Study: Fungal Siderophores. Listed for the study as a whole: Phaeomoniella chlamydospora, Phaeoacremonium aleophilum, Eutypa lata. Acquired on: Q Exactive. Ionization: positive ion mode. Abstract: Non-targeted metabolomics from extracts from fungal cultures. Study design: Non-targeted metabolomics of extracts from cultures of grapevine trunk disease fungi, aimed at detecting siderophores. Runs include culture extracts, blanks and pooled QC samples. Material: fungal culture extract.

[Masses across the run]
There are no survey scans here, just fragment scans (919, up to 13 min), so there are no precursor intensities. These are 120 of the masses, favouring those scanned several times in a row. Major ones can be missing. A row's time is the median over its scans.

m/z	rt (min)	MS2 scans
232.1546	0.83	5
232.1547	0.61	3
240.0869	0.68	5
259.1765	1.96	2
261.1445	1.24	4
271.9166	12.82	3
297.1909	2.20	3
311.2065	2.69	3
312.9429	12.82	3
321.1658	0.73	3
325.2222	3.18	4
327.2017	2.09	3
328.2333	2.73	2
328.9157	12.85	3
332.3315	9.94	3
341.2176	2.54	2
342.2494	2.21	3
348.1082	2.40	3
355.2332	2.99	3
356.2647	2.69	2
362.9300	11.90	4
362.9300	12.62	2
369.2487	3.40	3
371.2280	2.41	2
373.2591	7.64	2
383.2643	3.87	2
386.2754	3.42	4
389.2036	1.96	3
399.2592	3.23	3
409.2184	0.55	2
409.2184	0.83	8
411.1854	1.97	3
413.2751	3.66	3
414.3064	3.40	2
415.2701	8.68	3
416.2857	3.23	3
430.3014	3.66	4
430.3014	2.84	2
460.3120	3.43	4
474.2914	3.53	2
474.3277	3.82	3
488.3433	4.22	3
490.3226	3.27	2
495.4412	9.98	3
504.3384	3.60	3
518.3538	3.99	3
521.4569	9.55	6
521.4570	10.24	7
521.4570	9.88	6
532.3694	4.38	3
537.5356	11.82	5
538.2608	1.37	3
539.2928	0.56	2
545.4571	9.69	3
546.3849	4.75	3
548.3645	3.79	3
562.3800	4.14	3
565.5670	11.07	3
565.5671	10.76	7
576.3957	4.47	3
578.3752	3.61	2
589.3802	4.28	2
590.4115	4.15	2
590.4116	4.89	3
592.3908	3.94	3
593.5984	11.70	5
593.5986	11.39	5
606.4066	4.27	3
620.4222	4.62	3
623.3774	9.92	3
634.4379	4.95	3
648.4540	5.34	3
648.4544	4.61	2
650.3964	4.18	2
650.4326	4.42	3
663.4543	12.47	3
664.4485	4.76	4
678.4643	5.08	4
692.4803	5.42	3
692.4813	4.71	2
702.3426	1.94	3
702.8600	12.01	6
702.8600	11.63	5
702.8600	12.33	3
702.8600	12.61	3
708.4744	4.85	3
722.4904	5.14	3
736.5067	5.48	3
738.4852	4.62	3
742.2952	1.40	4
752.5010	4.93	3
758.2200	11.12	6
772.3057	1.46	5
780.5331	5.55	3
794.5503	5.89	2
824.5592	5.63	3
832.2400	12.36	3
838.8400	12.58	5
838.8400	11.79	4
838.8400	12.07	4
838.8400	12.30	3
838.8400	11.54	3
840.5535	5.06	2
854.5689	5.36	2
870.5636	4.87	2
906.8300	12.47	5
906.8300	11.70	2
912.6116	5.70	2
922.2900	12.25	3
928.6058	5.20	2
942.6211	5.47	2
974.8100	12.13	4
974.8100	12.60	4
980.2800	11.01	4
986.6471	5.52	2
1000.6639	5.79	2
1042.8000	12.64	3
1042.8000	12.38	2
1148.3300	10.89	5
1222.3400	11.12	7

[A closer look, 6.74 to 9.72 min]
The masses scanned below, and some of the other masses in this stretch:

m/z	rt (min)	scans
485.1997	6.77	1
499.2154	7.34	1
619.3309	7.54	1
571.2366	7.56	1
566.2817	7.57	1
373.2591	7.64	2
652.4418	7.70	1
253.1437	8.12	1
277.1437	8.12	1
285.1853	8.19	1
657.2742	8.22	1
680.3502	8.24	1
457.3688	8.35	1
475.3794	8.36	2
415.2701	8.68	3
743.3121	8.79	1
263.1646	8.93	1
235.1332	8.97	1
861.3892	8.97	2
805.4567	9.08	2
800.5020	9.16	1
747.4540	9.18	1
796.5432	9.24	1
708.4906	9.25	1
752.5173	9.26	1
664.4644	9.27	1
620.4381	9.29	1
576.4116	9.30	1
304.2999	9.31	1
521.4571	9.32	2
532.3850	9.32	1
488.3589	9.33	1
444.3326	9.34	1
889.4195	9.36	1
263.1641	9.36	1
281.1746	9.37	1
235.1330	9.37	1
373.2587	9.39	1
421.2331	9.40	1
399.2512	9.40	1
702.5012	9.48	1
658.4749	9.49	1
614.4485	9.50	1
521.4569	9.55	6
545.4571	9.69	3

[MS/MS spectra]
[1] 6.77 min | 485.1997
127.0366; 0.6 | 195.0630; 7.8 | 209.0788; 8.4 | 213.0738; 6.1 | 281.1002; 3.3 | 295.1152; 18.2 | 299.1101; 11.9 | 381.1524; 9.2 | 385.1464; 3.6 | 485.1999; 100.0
Ion C21H34NaO11+, likely [M+Na]+ of C21H34O11; structure open. (p = 1.00). Likely class: Carboxylic acids and derivatives.
Possible structures for C21H34O11 [M+Na]+ (probability): COC(=O)CC(C)OC(=O)CC(C)OC(=O)CC(C)OC(=O)CC(C)OC(=O)CC(C)O (in silico) 0.23; something else 0.77
Peaks: 195.0630 = C8H12NaO4+; 209.0788 = C9H14NaO4+; 213.0738 = C8H14NaO5+; 281.1002 = C12H18NaO6+; 295.1152 = C13H20NaO6+; 299.1101 = C12H20NaO7+; 381.1524 = C17H26NaO8+; 385.1464 = C16H26NaO9+; 485.1999 = precursor

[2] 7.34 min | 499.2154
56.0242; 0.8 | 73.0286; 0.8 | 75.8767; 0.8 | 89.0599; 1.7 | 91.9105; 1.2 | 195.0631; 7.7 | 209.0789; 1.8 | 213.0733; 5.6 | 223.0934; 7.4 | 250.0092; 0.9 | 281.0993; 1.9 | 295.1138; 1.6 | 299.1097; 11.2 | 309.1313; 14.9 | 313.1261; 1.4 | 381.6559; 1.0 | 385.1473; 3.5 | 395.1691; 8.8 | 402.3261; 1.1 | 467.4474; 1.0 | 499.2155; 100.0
Ion C22H36NaO11+, likely [M+Na]+ of C22H36O11; structure open. (p = 0.96). Likely class: Carboxylic acids and derivatives.
Possible structures for C22H36O11 [M+Na]+ (probability): CCOC(=O)CC(C)OC(=O)CC(C)OC(=O)CC(C)OC(=O)CC(C)OC(=O)CC(C)O (in silico) 0.20; something else 0.80
Peaks: 73.0286 = C3H5O2+; 89.0599 = C4H9O2+; 195.0631 = C8H12NaO4+; 209.0789 = C9H14NaO4+; 213.0733 = C8H14NaO5+; 281.0993 = C12H18NaO6+; 299.1097 = C12H20NaO7+; 309.1313 = C14H22NaO6+; 313.1261 = C13H22NaO7+; 385.1473 = C16H26NaO9+; 395.1691 = C18H28NaO8+; 499.2155 = precursor

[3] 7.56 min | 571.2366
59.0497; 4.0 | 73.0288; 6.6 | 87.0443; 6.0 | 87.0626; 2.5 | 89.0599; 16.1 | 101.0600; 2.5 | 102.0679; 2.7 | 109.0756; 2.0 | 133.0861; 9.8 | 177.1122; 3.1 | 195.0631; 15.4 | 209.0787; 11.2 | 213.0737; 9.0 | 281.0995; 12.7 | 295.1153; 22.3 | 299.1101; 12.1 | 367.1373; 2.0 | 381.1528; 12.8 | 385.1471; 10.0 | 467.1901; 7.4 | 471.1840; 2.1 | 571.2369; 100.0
Ion C25H40NaO13+, likely [M+Na]+ of C25H40O13; structure open. (p = 0.94). Likely class: Carboxylic acids and derivatives.
Possible structures for C25H40O13 [M+Na]+ (probability): COC(=O)CC(C)OC(=O)CC(C)OC(=O)CC(C)OC(=O)CC(C)OC(=O)CC(C)OC(=O)CC(C)O (in silico) 0.18; CCC(O)C(=O)OC(CC)C(=O)OC(CC)C(=O)OC(CC)C(=O)OC(CC)C(=O)OC(CC)C(=O)OC 0.04; something else 0.78
Peaks: 59.0497 = C3H7O+; 73.0288 = C3H5O2+; 87.0443 = C4H7O2+; 89.0599 = C4H9O2+; 101.0600 = C5H9O2+; 195.0631 = C8H12NaO4+; 209.0787 = C9H14NaO4+; 213.0737 = C8H14NaO5+; 281.0995 = C12H18NaO6+; 295.1153 = C13H20NaO6+; 299.1101 = C12H20NaO7+; 367.1373 = C16H24NaO8+; 381.1528 = C17H26NaO8+; 385.1471 = C16H26NaO9+; 467.1901 = C21H32NaO10+; 471.1840 = C20H32NaO11+; 571.2369 = precursor

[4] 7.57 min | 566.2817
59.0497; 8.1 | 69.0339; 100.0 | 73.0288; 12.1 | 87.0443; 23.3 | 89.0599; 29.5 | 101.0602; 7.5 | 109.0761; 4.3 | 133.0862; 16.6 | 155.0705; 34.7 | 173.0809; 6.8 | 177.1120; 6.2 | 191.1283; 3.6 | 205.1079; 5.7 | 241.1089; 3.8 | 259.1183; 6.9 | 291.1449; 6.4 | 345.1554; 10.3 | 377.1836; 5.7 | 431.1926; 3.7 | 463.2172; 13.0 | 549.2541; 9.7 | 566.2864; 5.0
Comes out with scan 3, and the two masses fit one molecule, C25H40O13, as [M+Na]+ there and [M+NH4]+ here. That would make the ion C25H44NO13+.
Peaks: 59.0497 = C3H7O+; 69.0339 = C4H5O+; 73.0288 = C3H5O2+; 87.0443 = C4H7O2+; 89.0599 = C4H9O2+; 101.0602 = C5H9O2+; 155.0705 = C8H11O3+; 173.0809 = C8H13O4+; 205.1079 = C9H17O5+; 259.1183 = C12H19O6+; 291.1449 = C13H23O7+; 345.1554 = C16H25O8+; 463.2172 = C21H35O11+; 549.2541 = C25H41O13+ loss of NH3; 566.2864 = precursor

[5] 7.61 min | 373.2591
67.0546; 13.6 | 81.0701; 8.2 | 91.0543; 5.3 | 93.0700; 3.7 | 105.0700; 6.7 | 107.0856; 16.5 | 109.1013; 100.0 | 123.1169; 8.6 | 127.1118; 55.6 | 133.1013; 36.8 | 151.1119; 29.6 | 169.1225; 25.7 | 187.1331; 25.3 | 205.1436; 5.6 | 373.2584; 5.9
Composition C20H37O6+; not identified further. (p = 1.00).
Possible structures (probability): verbalactone, CCCCCC1CC(O)CC(=O)OC(CCCCC)CC(O)CC(=O)O1 as [M+H]+ 0.09; 4-Hydroxy-10-methyl-2-oxecanone, CC1CCCCCC(O)CC(=O)O1 as [2M+H]+ 0.04; 4-hydroxy-6-(3-methylbutyl)oxan-2-one, CC(C)CCC1CC(O)CC(=O)O1 as [2M+H]+ 0.04; 4-hydroxy-6-pentyloxan-2-one, CCCCCC1CC(O)CC(=O)O1 as [2M+H]+ 0.03; something else 0.80
Peaks: 67.0546 = C5H7+; 81.0701 = C6H9+; 91.0543 = C7H7+; 105.0700 = C8H9+; 107.0856 = C8H11+; 109.1013 = C8H13+; 123.1169 = C9H15+; 127.1118 = C8H15O+; 151.1119 = C10H15O+; 169.1225 = C10H17O2+; 187.1331 = C10H19O3+; 205.1436 = C10H21O4+; 373.2584 = precursor

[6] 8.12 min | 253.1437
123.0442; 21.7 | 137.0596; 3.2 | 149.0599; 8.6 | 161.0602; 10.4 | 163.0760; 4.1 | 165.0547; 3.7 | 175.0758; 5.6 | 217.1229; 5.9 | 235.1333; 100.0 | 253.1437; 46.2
Ion C14H21O4+, likely [M+H]+ of C14H20O4; structure open. (p = 1.00). Likely class: Benzene and substituted derivatives.
Possible structures for C14H20O4 [M+H]+ (probability): 2-heptyl-4,6-dihydroxybenzoic acid, CCCCCCCc1cc(O)cc(O)c1C(=O)O (in silico) 0.20; 2,4-dihydroxy-5-(5-methylhexyl)benzoic acid, CC(C)CCCCc1cc(C(=O)O)c(O)cc1O 0.04; something else 0.76
Peaks: 123.0442 = C7H7O2+; 149.0599 = C9H9O2+; 163.0760 = C10H11O2+ loss of C4H10O2; 175.0758 = C11H11O2+; 217.1229 = C14H17O2+ loss of 2 H2O; 235.1333 = C14H19O3+ loss of H2O; 253.1437 = precursor

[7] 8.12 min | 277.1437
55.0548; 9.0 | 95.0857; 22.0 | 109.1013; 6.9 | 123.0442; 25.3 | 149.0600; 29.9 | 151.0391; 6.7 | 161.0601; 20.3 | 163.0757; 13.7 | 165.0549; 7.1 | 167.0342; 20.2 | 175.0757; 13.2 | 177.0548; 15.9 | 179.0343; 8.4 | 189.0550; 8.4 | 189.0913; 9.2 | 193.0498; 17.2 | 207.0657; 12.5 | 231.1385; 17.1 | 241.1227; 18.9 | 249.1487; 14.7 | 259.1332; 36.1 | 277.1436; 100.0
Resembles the [M+H-H2O]+ spectrum of 6,8-dihydroxy-3-(10-hydroxyundecyl)-3,4-dihydroisochromen-1-one (CC(O)CCCCCCCCCC1Cc2cc(O)cc(O)c2C(=O)O1, m/z 333.2060); the precursor differs by -C4H8. (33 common, 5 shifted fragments) Ion formula C16H21O4+. Treat the relationship as a lead only.
Peaks: 55.0548 = C4H7+; 95.0857 = C7H11+; 109.1013 = C8H13+; 123.0442 = C7H7O2+; 149.0600 = C9H9O2+; 151.0391 = C8H7O3+; 161.0601 = C10H9O2+; 163.0757 = C10H11O2+; 165.0549 = C9H9O3+; 167.0342 = C8H7O4+; 175.0757 = C11H11O2+; 177.0548 = C10H9O3+; 189.0550 = C11H9O3+ loss of C5H12O; 189.0913 = C12H13O2+ loss of C4H8O2; 193.0498 = C10H9O4+ loss of C6H12; 207.0657 = C11H11O4+ loss of C5H10; 231.1385 = C15H19O2+ loss of CH2O2; 241.1227 = C16H17O2+ loss of 2 H2O; 259.1332 = C16H19O3+ loss of H2O; 277.1436 = precursor

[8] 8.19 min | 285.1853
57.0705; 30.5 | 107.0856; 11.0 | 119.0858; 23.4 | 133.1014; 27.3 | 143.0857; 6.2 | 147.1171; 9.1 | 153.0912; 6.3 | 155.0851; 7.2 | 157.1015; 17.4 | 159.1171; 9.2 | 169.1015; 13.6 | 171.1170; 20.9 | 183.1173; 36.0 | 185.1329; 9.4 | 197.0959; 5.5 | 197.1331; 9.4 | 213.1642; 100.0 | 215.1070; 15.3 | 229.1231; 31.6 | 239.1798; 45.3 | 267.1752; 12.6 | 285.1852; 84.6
Composition C19H25O2+; not identified further. (p = 1.00).
Peaks: 57.0705 = C4H9+; 107.0856 = C8H11+; 119.0858 = C9H11+; 143.0857 = C11H11+; 147.1171 = C11H15+; 153.0912 = C9H13O2+; 155.0851 = C12H11+; 157.1015 = C12H13+; 159.1171 = C12H15+; 169.1015 = C13H13+; 171.1170 = C13H15+; 183.1173 = C14H15+; 185.1329 = C14H17+; 197.0959 = C14H13O+ loss of C5H12O; 197.1331 = C15H17+ loss of C4H8O2; 213.1642 = C16H21+ loss of C3H4O2; 215.1070 = C14H15O2+ loss of C5H10; 229.1231 = C15H17O2+ loss of C4H8; 239.1798 = C18H23+ loss of CH2O2; 267.1752 = C19H23O+ loss of H2O; 285.1852 = precursor

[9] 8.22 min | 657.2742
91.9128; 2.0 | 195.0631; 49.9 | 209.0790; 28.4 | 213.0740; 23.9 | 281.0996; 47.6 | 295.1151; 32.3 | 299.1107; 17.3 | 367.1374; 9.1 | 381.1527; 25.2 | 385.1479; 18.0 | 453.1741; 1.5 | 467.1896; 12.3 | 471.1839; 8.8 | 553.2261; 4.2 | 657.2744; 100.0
Ion C29H46NaO15+, likely [M+Na]+ of C29H46O15; structure open. (p = 0.99). Likely class: Carboxylic acids and derivatives.
Possible structures for C29H46O15 [M+Na]+ (probability): COC(=O)CC(C)OC(=O)CC(C)OC(=O)CC(C)OC(=O)CC(C)OC(=O)CC(C)OC(=O)CC(C)OC(=O)CC(C)O (in silico) 0.18; something else 0.82
Peaks: 195.0631 = C8H12NaO4+; 209.0790 = C9H14NaO4+; 213.0740 = C8H14NaO5+; 281.0996 = C12H18NaO6+; 295.1151 = C13H20NaO6+; 299.1107 = C12H20NaO7+; 367.1374 = C16H24NaO8+; 381.1527 = C17H26NaO8+; 385.1479 = C16H26NaO9+; 467.1896 = C21H32NaO10+; 471.1839 = C20H32NaO11+; 553.2261 = C25H38NaO12+; 657.2744 = precursor

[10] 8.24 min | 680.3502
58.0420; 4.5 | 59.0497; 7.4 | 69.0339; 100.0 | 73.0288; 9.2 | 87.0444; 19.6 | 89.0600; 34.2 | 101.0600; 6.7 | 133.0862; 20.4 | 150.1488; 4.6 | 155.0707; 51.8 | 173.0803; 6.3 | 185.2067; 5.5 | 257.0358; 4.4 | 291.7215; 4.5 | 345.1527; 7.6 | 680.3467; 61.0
Ion C31H54NO15+, likely [M+NH4]+ of C31H50O15; structure open. (p = 0.94). Likely class: Carboxylic acids and derivatives.
Possible structures for C31H50O15 [M+NH4]+ (probability): CCOC(=O)CC(C)OC(=O)CC(C)OC(=O)CC(C)OC(=O)CC(C)OC(=O)CC(C)OC(=O)CC(C)OC(=O)CC(C)OC (in silico) 0.13; CC(O)CC(=O)OC(C)CC(=O)OC(C)CC(=O)OC(C)CC(=O)OC(C)CC(=O)OC(C)CC(=O)OC(C)CC(=O)OC(C)C (in silico) 0.10; something else 0.77
Peaks: 59.0497 = C3H7O+; 69.0339 = C4H5O+; 73.0288 = C3H5O2+; 87.0444 = C4H7O2+; 89.0600 = C4H9O2+; 101.0600 = C5H9O2+; 155.0707 = C8H11O3+; 173.0803 = C8H13O4+; 680.3467 = precursor

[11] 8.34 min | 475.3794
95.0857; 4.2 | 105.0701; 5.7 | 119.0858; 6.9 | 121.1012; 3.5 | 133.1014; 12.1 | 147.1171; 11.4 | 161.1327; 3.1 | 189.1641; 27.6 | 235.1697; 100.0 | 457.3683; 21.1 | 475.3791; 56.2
Composition C30H51O4+; not identified further. (p = 0.99).
Peaks: 95.0857 = C7H11+; 105.0701 = C8H9+; 119.0858 = C9H11+; 147.1171 = C11H15+; 189.1641 = C14H21+; 235.1697 = C15H23O2+; 457.3683 = C30H49O3+ loss of H2O; 475.3791 = precursor

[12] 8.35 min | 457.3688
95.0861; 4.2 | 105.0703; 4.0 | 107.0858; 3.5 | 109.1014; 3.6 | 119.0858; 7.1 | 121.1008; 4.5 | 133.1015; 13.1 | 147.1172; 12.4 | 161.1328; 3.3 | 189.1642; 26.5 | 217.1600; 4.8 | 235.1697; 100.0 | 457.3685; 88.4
Composition C30H49O3+; not identified further. (p = 1.00). Likely class: Prenol lipids.
Peaks: 95.0861 = C7H11+; 105.0703 = C8H9+; 119.0858 = C9H11+; 121.1008 = C9H13+; 147.1172 = C11H15+; 189.1642 = C14H21+; 235.1697 = C15H23O2+; 457.3685 = precursor

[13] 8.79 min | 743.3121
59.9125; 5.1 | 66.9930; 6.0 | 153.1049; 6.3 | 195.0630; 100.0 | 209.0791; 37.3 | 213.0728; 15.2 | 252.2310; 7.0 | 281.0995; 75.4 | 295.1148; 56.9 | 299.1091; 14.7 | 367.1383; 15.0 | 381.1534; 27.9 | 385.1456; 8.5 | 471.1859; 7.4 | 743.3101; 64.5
Ion C33H52NaO17+, likely [M+Na]+ of C33H52O17; structure open. (p = 0.96). Likely class: Carboxylic acids and derivatives.
Possible structures for C33H52O17 [M+Na]+ (probability): COC(=O)CC(C)OC(=O)CC(C)OC(=O)CC(C)OC(=O)CC(C)OC(=O)CC(C)OC(=O)CC(C)OC(=O)CC(C)OC(=O)CC(C)O (in silico) 0.16; something else 0.84
Peaks: 195.0630 = C8H12NaO4+; 209.0791 = C9H14NaO4+; 213.0728 = C8H14NaO5+; 281.0995 = C12H18NaO6+; 295.1148 = C13H20NaO6+; 367.1383 = C18H23O8+; 381.1534 = C17H26NaO8+; 471.1859 = C22H31O11+; 743.3101 = precursor

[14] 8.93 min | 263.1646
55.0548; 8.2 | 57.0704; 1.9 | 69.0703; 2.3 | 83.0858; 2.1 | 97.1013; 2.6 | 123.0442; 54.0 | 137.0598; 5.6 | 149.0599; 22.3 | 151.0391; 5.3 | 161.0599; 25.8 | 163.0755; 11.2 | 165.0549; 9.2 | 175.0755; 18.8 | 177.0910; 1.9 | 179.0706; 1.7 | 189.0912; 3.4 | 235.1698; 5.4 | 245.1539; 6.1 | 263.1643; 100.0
Composition C16H23O3+; not identified further. (p = 1.00).
Peaks: 55.0548 = C4H7+; 69.0703 = C5H9+; 97.1013 = C7H13+; 123.0442 = C7H7O2+; 137.0598 = C8H9O2+; 149.0599 = C9H9O2+; 151.0391 = C8H7O3+; 161.0599 = C10H9O2+; 163.0755 = C10H11O2+; 165.0549 = C9H9O3+ loss of C7H14; 175.0755 = C11H11O2+ loss of C5H12O; 189.0912 = C12H13O2+ loss of C4H10O; 235.1698 = C15H23O2+ loss of CO; 245.1539 = C16H21O2+ loss of H2O; 263.1643 = precursor

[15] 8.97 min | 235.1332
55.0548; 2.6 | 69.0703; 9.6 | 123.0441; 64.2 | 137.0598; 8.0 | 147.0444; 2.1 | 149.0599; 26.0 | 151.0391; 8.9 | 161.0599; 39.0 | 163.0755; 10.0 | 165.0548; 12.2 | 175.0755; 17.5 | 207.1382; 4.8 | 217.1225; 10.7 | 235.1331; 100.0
Composition C14H19O3+; not identified further. (p = 1.00).
Peaks: 69.0703 = C5H9+; 123.0441 = C7H7O2+; 137.0598 = C8H9O2+ loss of C6H10O; 149.0599 = C9H9O2+ loss of C5H10O; 151.0391 = C8H7O3+ loss of C6H12; 161.0599 = C10H9O2+ loss of C4H10O; 163.0755 = C10H11O2+ loss of C4H8O; 165.0548 = C9H9O3+ loss of C5H10; 175.0755 = C11H11O2+ loss of C3H8O; 207.1382 = C13H19O2+ loss of CO; 217.1225 = C14H17O2+ loss of H2O; 235.1331 = precursor

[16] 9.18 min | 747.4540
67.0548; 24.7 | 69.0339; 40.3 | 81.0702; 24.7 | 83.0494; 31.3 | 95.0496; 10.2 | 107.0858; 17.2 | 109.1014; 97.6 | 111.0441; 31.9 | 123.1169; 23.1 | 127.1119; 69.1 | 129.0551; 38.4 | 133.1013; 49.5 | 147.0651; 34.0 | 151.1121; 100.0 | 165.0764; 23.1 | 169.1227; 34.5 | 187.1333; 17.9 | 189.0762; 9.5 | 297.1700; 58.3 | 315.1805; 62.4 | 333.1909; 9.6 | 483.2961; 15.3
Composition C38H67O14+; not identified further. (p = 0.98).
Peaks: 67.0548 = C5H7+; 69.0339 = C4H5O+; 81.0702 = C6H9+; 83.0494 = C5H7O+; 95.0496 = C6H7O+; 107.0858 = C8H11+; 109.1014 = C8H13+; 111.0441 = C6H7O2+; 123.1169 = C9H15+; 127.1119 = C8H15O+; 129.0551 = C6H9O3+; 147.0651 = C6H11O4+; 151.1121 = C10H15O+; 165.0764 = C6H13O5+; 169.1227 = C10H17O2+; 187.1333 = C10H19O3+; 189.0762 = C8H13O5+; 297.1700 = C16H25O5+; 315.1805 = C16H27O6+; 333.1909 = C16H29O7+; 483.2961 = C26H43O8+

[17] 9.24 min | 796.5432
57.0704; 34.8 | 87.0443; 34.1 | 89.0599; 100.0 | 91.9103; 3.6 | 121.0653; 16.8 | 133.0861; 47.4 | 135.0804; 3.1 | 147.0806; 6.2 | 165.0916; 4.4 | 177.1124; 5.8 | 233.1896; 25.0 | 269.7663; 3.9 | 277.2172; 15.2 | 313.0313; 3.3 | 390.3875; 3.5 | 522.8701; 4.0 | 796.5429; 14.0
Ion C40H78NO14+, likely [M+NH4]+ of C40H74O14; structure open. (p = 0.95). Likely class: Benzene and substituted derivatives.
Possible structures for C40H74O14 [M+NH4]+ (probability): Triton X-100.13, CC(C)(C)CC(C)(C)c1ccc(OCCOCCOCCOCCOCCOCCOCCOCCOCCOCCOCCOCCOCCO)cc1 0.48; CCCCCCCCc1ccc(OCCOCCOCCOCCOCCOCCOCCOCCOCCOCCOCCOCCOCCO)cc1 0.15; something else 0.37
Peaks: 57.0704 = C4H9+; 87.0443 = C4H7O2+; 89.0599 = C4H9O2+; 121.0653 = C8H9O+; 147.0806 = C10H11O+; 165.0916 = C10H13O2+; 233.1896 = C16H25O+; 277.2172 = C18H29O2+; 796.5429 = precursor

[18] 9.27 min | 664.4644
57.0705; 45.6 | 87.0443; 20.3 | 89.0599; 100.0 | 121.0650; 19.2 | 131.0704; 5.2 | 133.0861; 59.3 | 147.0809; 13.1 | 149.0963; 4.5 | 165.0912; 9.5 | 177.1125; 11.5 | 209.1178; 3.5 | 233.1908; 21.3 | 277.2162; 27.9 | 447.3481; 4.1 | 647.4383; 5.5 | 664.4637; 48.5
Ion C34H66NO11+, likely [M+NH4]+ of C34H62O11; structure open. (p = 1.00). Likely class: Benzene and substituted derivatives.
Possible structures for C34H62O11 [M+NH4]+ (probability): Oxtoxynol-10, CC(C)(C)CC(C)(C)c1ccc(OCCOCCOCCOCCOCCOCCOCCOCCOCCOCCO)cc1 0.48; CCCCCCCCc1ccc(OCCOCCOCCOCCOCCOCCOCCOCCOCCOCCO)cc1 0.10; something else 0.42
Peaks: 57.0705 = C4H9+; 87.0443 = C4H7O2+; 89.0599 = C4H9O2+; 121.0650 = C8H9O+; 131.0704 = C6H11O3+; 147.0809 = C10H11O+; 149.0963 = C10H13O+; 165.0912 = C10H13O2+; 233.1908 = C16H25O+; 277.2162 = C18H29O2+; 647.4383 = C34H63O11+ loss of NH3; 664.4637 = precursor

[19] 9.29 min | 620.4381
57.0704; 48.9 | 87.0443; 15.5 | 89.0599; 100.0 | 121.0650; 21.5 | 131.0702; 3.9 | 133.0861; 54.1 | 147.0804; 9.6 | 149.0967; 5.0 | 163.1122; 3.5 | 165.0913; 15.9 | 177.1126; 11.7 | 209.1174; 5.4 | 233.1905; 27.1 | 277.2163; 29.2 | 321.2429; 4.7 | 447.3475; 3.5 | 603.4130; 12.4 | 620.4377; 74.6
Ion C32H62NO10+, likely [M+NH4]+ of C32H58O10; structure open. (p = 0.99).
Possible structures for C32H58O10 [M+NH4]+ (probability): Igepal CA, CC(C)(C)CC(C)(C)c1ccc(OCCOCCOCCOCCOCCOCCOCCOCCOCCO)cc1 0.48; CCCCCCCCc1ccc(OCCOCCOCCOCCOCCOCCOCCOCCOCCO)cc1 0.10; something else 0.42
Peaks: 57.0704 = C4H9+; 87.0443 = C4H7O2+; 89.0599 = C4H9O2+; 121.0650 = C8H9O+; 147.0804 = C10H11O+; 149.0967 = C10H13O+; 165.0913 = C10H13O2+; 209.1174 = C12H17O3+; 233.1905 = C16H25O+; 277.2163 = C18H29O2+; 321.2429 = C20H33O3+; 620.4377 = precursor

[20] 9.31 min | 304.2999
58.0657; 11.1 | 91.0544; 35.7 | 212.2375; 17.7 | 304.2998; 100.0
Benzododecinium, CCCCCCCCCCCC[N+](C)(C)Cc1ccccc1 or a close isomer (C21H38N, [M]+). (p = 0.97). Likely class: Benzene and substituted derivatives.
Peaks: 58.0657 = C3H8N+; 91.0544 = C7H7+; 212.2375 = C14H30N+ loss of C7H8; 304.2998 = precursor

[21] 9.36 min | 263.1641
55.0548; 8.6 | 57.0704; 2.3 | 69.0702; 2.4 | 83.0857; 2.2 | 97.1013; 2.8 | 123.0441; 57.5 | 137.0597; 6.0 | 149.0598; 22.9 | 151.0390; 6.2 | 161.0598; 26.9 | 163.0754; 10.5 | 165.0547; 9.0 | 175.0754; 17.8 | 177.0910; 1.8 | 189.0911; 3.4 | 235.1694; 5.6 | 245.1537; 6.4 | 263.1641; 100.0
Composition C16H23O3+; not identified further. (p = 1.00).
Peaks: 55.0548 = C4H7+; 57.0704 = C4H9+; 69.0702 = C5H9+; 97.1013 = C7H13+; 123.0441 = C7H7O2+; 137.0597 = C8H9O2+; 149.0598 = C9H9O2+; 151.0390 = C8H7O3+; 161.0598 = C10H9O2+; 163.0754 = C10H11O2+; 165.0547 = C9H9O3+ loss of C7H14; 175.0754 = C11H11O2+ loss of C5H12O; 189.0911 = C12H13O2+ loss of C4H10O; 235.1694 = C15H23O2+ loss of CO; 245.1537 = C16H21O2+ loss of H2O; 263.1641 = precursor

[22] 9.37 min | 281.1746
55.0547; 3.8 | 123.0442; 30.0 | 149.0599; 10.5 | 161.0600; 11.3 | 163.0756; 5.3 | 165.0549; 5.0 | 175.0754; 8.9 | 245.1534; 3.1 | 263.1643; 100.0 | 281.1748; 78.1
Ion C16H25O4+, likely [M+H]+ of C16H24O4; structure open. (p = 0.97). Likely class: Benzene and substituted derivatives.
Possible structures for C16H24O4 [M+H]+ (probability): 2,4-dihydroxy-6-nonylbenzoic acid, CCCCCCCCCc1cc(O)cc(O)c1C(=O)O (in silico) 0.15; 2,3-dihydroxy-6-nonylbenzoic acid, CCCCCCCCCc1ccc(O)c(O)c1C(=O)O 0.04; Cytosporone U, CCCCCCCCc1c(O)cc(O)cc1CC(=O)O 0.03; something else 0.78
Peaks: 123.0442 = C7H7O2+; 149.0599 = C9H9O2+; 163.0756 = C10H11O2+; 165.0549 = C9H9O3+; 263.1643 = C16H23O3+ loss of H2O; 281.1748 = precursor

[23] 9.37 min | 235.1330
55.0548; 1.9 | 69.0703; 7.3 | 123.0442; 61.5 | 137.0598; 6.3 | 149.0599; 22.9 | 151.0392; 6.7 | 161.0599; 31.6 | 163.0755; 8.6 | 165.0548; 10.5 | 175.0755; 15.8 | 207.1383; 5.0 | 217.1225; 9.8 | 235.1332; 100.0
Composition C14H19O3+; not identified further. (p = 1.00).
Peaks: 69.0703 = C5H9+; 123.0442 = C7H7O2+; 137.0598 = C8H9O2+ loss of C6H10O; 149.0599 = C9H9O2+ loss of C5H10O; 151.0392 = C8H7O3+ loss of C6H12; 161.0599 = C10H9O2+ loss of C4H10O; 163.0755 = C10H11O2+ loss of C4H8O; 165.0548 = C9H9O3+ loss of C5H10; 175.0755 = C11H11O2+ loss of C3H8O; 207.1383 = C13H19O2+ loss of CO; 217.1225 = C14H17O2+ loss of H2O; 235.1332 = precursor

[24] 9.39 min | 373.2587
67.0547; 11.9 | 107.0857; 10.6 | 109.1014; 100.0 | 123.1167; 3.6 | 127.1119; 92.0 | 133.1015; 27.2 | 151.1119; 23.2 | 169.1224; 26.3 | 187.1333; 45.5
Composition C20H37O6+; not identified further. (p = 1.00).
Possible structures (probability): verbalactone, CCCCCC1CC(O)CC(=O)OC(CCCCC)CC(O)CC(=O)O1 as [M+H]+ 0.09; 4-Hydroxy-10-methyl-2-oxecanone, CC1CCCCCC(O)CC(=O)O1 as [2M+H]+ 0.04; 4-hydroxy-6-(3-methylbutyl)oxan-2-one, CC(C)CCC1CC(O)CC(=O)O1 as [2M+H]+ 0.04; 4-hydroxy-6-pentyloxan-2-one, CCCCCC1CC(O)CC(=O)O1 as [2M+H]+ 0.03; something else 0.80
Peaks: 67.0547 = C5H7+; 107.0857 = C8H11+; 109.1014 = C8H13+; 127.1119 = C8H15O+; 151.1119 = C10H15O+; 169.1224 = C10H17O2+; 187.1333 = C10H19O3+

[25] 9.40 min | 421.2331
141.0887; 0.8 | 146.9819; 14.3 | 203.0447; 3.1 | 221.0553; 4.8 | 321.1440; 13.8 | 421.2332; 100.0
Ion C18H39NaO7P+, likely [M+Na]+ of C18H39O7P; structure open. (p = 1.00). Likely class: Organic phosphoric acids and derivatives.
Possible structures for C18H39O7P [M+Na]+ (probability): Tri(butoxyethyl)phosphate, CCCCOCCOP(=O)(OCCOCCCC)OCCOCCCC 0.17; something else 0.83
Peaks: 141.0887 = C6H14NaO2+; 146.9819 = C2H5NaO4P+; 203.0447 = C6H13NaO4P+; 221.0553 = C6H15NaO5P+; 321.1440 = C12H27NaO6P+; 421.2332 = precursor

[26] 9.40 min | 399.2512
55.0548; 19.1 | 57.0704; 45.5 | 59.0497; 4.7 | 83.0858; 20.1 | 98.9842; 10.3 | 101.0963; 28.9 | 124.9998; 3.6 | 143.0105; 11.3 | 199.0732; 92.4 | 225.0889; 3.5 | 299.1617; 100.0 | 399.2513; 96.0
Comes out with scan 25, and the two masses fit one molecule, C18H39O7P, as [M+Na]+ there and [M+H]+ here. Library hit: Tri(butoxyethyl)phosphate; C18H39O7P; [M+H]+; CCCCOCCOP(=O)(OCCOCCCC)OCCOCCCC. Class: Organic phosphoric acids and derivatives.
Peaks: 55.0548 = C4H7+; 57.0704 = C4H9+; 59.0497 = C3H7O+; 83.0858 = C6H11+; 98.9842 = H4O4P+; 101.0963 = C6H13O+; 124.9998 = C2H6O4P+; 143.0105 = C2H8O5P+; 199.0732 = C6H16O5P+; 225.0889 = C8H18O5P+; 299.1617 = C12H28O6P+; 399.2513 = precursor

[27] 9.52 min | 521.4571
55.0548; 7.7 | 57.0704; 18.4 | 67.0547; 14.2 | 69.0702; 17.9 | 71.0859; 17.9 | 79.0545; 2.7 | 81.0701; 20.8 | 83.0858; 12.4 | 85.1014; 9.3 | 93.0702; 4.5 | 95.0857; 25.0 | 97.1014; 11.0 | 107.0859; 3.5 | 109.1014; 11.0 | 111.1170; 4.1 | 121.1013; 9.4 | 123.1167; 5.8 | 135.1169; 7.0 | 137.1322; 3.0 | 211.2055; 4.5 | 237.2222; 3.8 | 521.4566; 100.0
Composition C33H61O4+; not identified further. (p = 0.99). Likely class: Glycerolipids.
Peaks: 55.0548 = C4H7+; 57.0704 = C4H9+; 67.0547 = C5H7+; 69.0702 = C5H9+; 71.0859 = C5H11+; 79.0545 = C6H7+; 81.0701 = C6H9+; 83.0858 = C6H11+; 85.1014 = C6H13+; 93.0702 = C7H9+; 95.0857 = C7H11+; 97.1014 = C7H13+; 107.0859 = C8H11+; 109.1014 = C8H13+; 111.1170 = C8H15+; 121.1013 = C9H13+; 123.1167 = C9H15+; 135.1169 = C10H15+; 137.1322 = C10H17+; 211.2055 = C14H27O+; 237.2222 = C16H29O+; 521.4566 = precursor

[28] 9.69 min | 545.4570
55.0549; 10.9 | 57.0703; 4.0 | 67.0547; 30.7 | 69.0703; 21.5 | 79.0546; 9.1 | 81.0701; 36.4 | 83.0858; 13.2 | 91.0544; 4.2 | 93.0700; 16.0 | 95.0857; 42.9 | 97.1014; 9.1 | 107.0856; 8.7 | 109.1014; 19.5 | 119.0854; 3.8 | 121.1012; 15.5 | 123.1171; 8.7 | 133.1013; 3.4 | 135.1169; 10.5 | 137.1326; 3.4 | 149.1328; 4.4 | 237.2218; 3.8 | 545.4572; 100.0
Tentative composition C35H61O4+. (p = 0.70).
Peaks: 55.0549 = C4H7+; 57.0703 = C4H9+; 67.0547 = C5H7+; 69.0703 = C5H9+; 79.0546 = C6H7+; 81.0701 = C6H9+; 83.0858 = C6H11+; 91.0544 = C7H7+; 93.0700 = C7H9+; 95.0857 = C7H11+; 97.1014 = C7H13+; 107.0856 = C8H11+; 109.1014 = C8H13+; 119.0854 = C9H11+; 121.1012 = C9H13+; 123.1171 = C9H15+; 135.1169 = C10H15+; 137.1326 = C10H17+; 149.1328 = C11H17+; 237.2218 = C16H29O+; 545.4572 = precursor

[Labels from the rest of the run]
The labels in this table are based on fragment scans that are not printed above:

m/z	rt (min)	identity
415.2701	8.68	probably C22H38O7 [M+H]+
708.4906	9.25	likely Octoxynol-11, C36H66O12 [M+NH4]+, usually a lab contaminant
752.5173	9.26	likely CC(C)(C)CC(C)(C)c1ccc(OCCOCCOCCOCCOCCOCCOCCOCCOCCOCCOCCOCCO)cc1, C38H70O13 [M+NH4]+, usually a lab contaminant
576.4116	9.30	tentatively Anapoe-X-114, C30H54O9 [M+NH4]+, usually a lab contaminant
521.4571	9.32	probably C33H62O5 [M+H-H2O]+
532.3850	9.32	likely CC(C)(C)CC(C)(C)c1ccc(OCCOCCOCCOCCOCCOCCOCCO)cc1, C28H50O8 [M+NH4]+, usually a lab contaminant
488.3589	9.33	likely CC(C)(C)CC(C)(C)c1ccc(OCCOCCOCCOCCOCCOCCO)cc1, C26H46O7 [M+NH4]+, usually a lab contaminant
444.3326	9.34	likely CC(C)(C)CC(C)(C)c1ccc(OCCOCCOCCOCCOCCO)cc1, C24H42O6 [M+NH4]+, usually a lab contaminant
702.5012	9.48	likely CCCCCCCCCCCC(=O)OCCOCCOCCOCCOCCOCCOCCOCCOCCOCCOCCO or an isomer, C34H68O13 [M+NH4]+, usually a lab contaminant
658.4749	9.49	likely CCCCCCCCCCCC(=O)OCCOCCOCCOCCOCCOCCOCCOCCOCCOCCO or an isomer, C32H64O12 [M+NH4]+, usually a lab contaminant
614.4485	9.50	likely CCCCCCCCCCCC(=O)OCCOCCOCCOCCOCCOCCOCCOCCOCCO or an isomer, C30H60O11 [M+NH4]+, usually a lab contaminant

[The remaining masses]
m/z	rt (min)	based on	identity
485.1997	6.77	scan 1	probably C21H34O11 [M+Na]+
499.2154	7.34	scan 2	probably C22H36O11 [M+Na]+
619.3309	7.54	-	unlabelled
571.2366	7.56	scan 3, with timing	probably [M+Na]+ of the molecule that gives 566.2817 (C25H40O13)
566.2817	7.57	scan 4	probably C25H40O13 [M+NH4]+
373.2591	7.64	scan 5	C20H37O6+
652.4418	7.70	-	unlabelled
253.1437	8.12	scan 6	probably C14H20O4 [M+H]+
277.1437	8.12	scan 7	C16H21O4+
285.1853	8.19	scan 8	C19H25O2+
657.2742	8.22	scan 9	probably C29H46O15 [M+Na]+
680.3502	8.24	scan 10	probably C31H50O15 [M+NH4]+
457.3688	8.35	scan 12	C30H49O3+
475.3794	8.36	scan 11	C30H51O4+
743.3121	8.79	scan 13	probably C33H52O17 [M+Na]+
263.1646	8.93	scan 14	C16H23O3+
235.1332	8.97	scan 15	C14H19O3+
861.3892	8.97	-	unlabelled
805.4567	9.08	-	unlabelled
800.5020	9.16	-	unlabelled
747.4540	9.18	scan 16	C38H67O14+
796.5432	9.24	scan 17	probably C40H74O14 [M+NH4]+, in a PEG-type series, so probably a contaminant
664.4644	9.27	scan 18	probably C34H62O11 [M+NH4]+, in a PEG-type series, so probably a contaminant
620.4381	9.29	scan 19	probably C32H58O10 [M+NH4]+, in a PEG-type series, so probably a contaminant
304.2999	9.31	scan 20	Benzododecinium or an isomer, C21H38N [M]+, usually a lab contaminant
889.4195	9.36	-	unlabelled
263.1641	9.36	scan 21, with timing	probably [M+H-H2O]+ of the molecule that gives 281.1746 (C16H24O4)
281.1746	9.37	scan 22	probably C16H24O4 [M+H]+
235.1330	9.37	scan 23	C14H19O3+
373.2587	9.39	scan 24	C20H37O6+
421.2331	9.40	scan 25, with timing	probably [M+Na]+ of the molecule that gives 399.2512 (putatively Tri(butoxyethyl)phosphate), usually a lab contaminant
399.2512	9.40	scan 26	putatively Tri(butoxyethyl)phosphate, C18H39O7P [M+H]+, usually a lab contaminant
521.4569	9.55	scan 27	C33H61O4+
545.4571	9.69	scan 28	tentatively C35H61O4+

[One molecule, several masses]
- At 7.57 min, 2 masses probably come from one molecule, C25H40O13: 566.2817 [M+NH4]+ and 571.2366 [M+Na]+.
- At 9.37 min, 2 masses probably come from one molecule, C16H24O4: 281.1746 [M+H]+ and 263.1641 [M+H-H2O]+.
- At 9.40 min, 2 masses probably come from one molecule, putatively Tri(butoxyethyl)phosphate (C18H39O7P), usually a lab contaminant: 399.2512 [M+H]+ and 421.2331 [M+Na]+.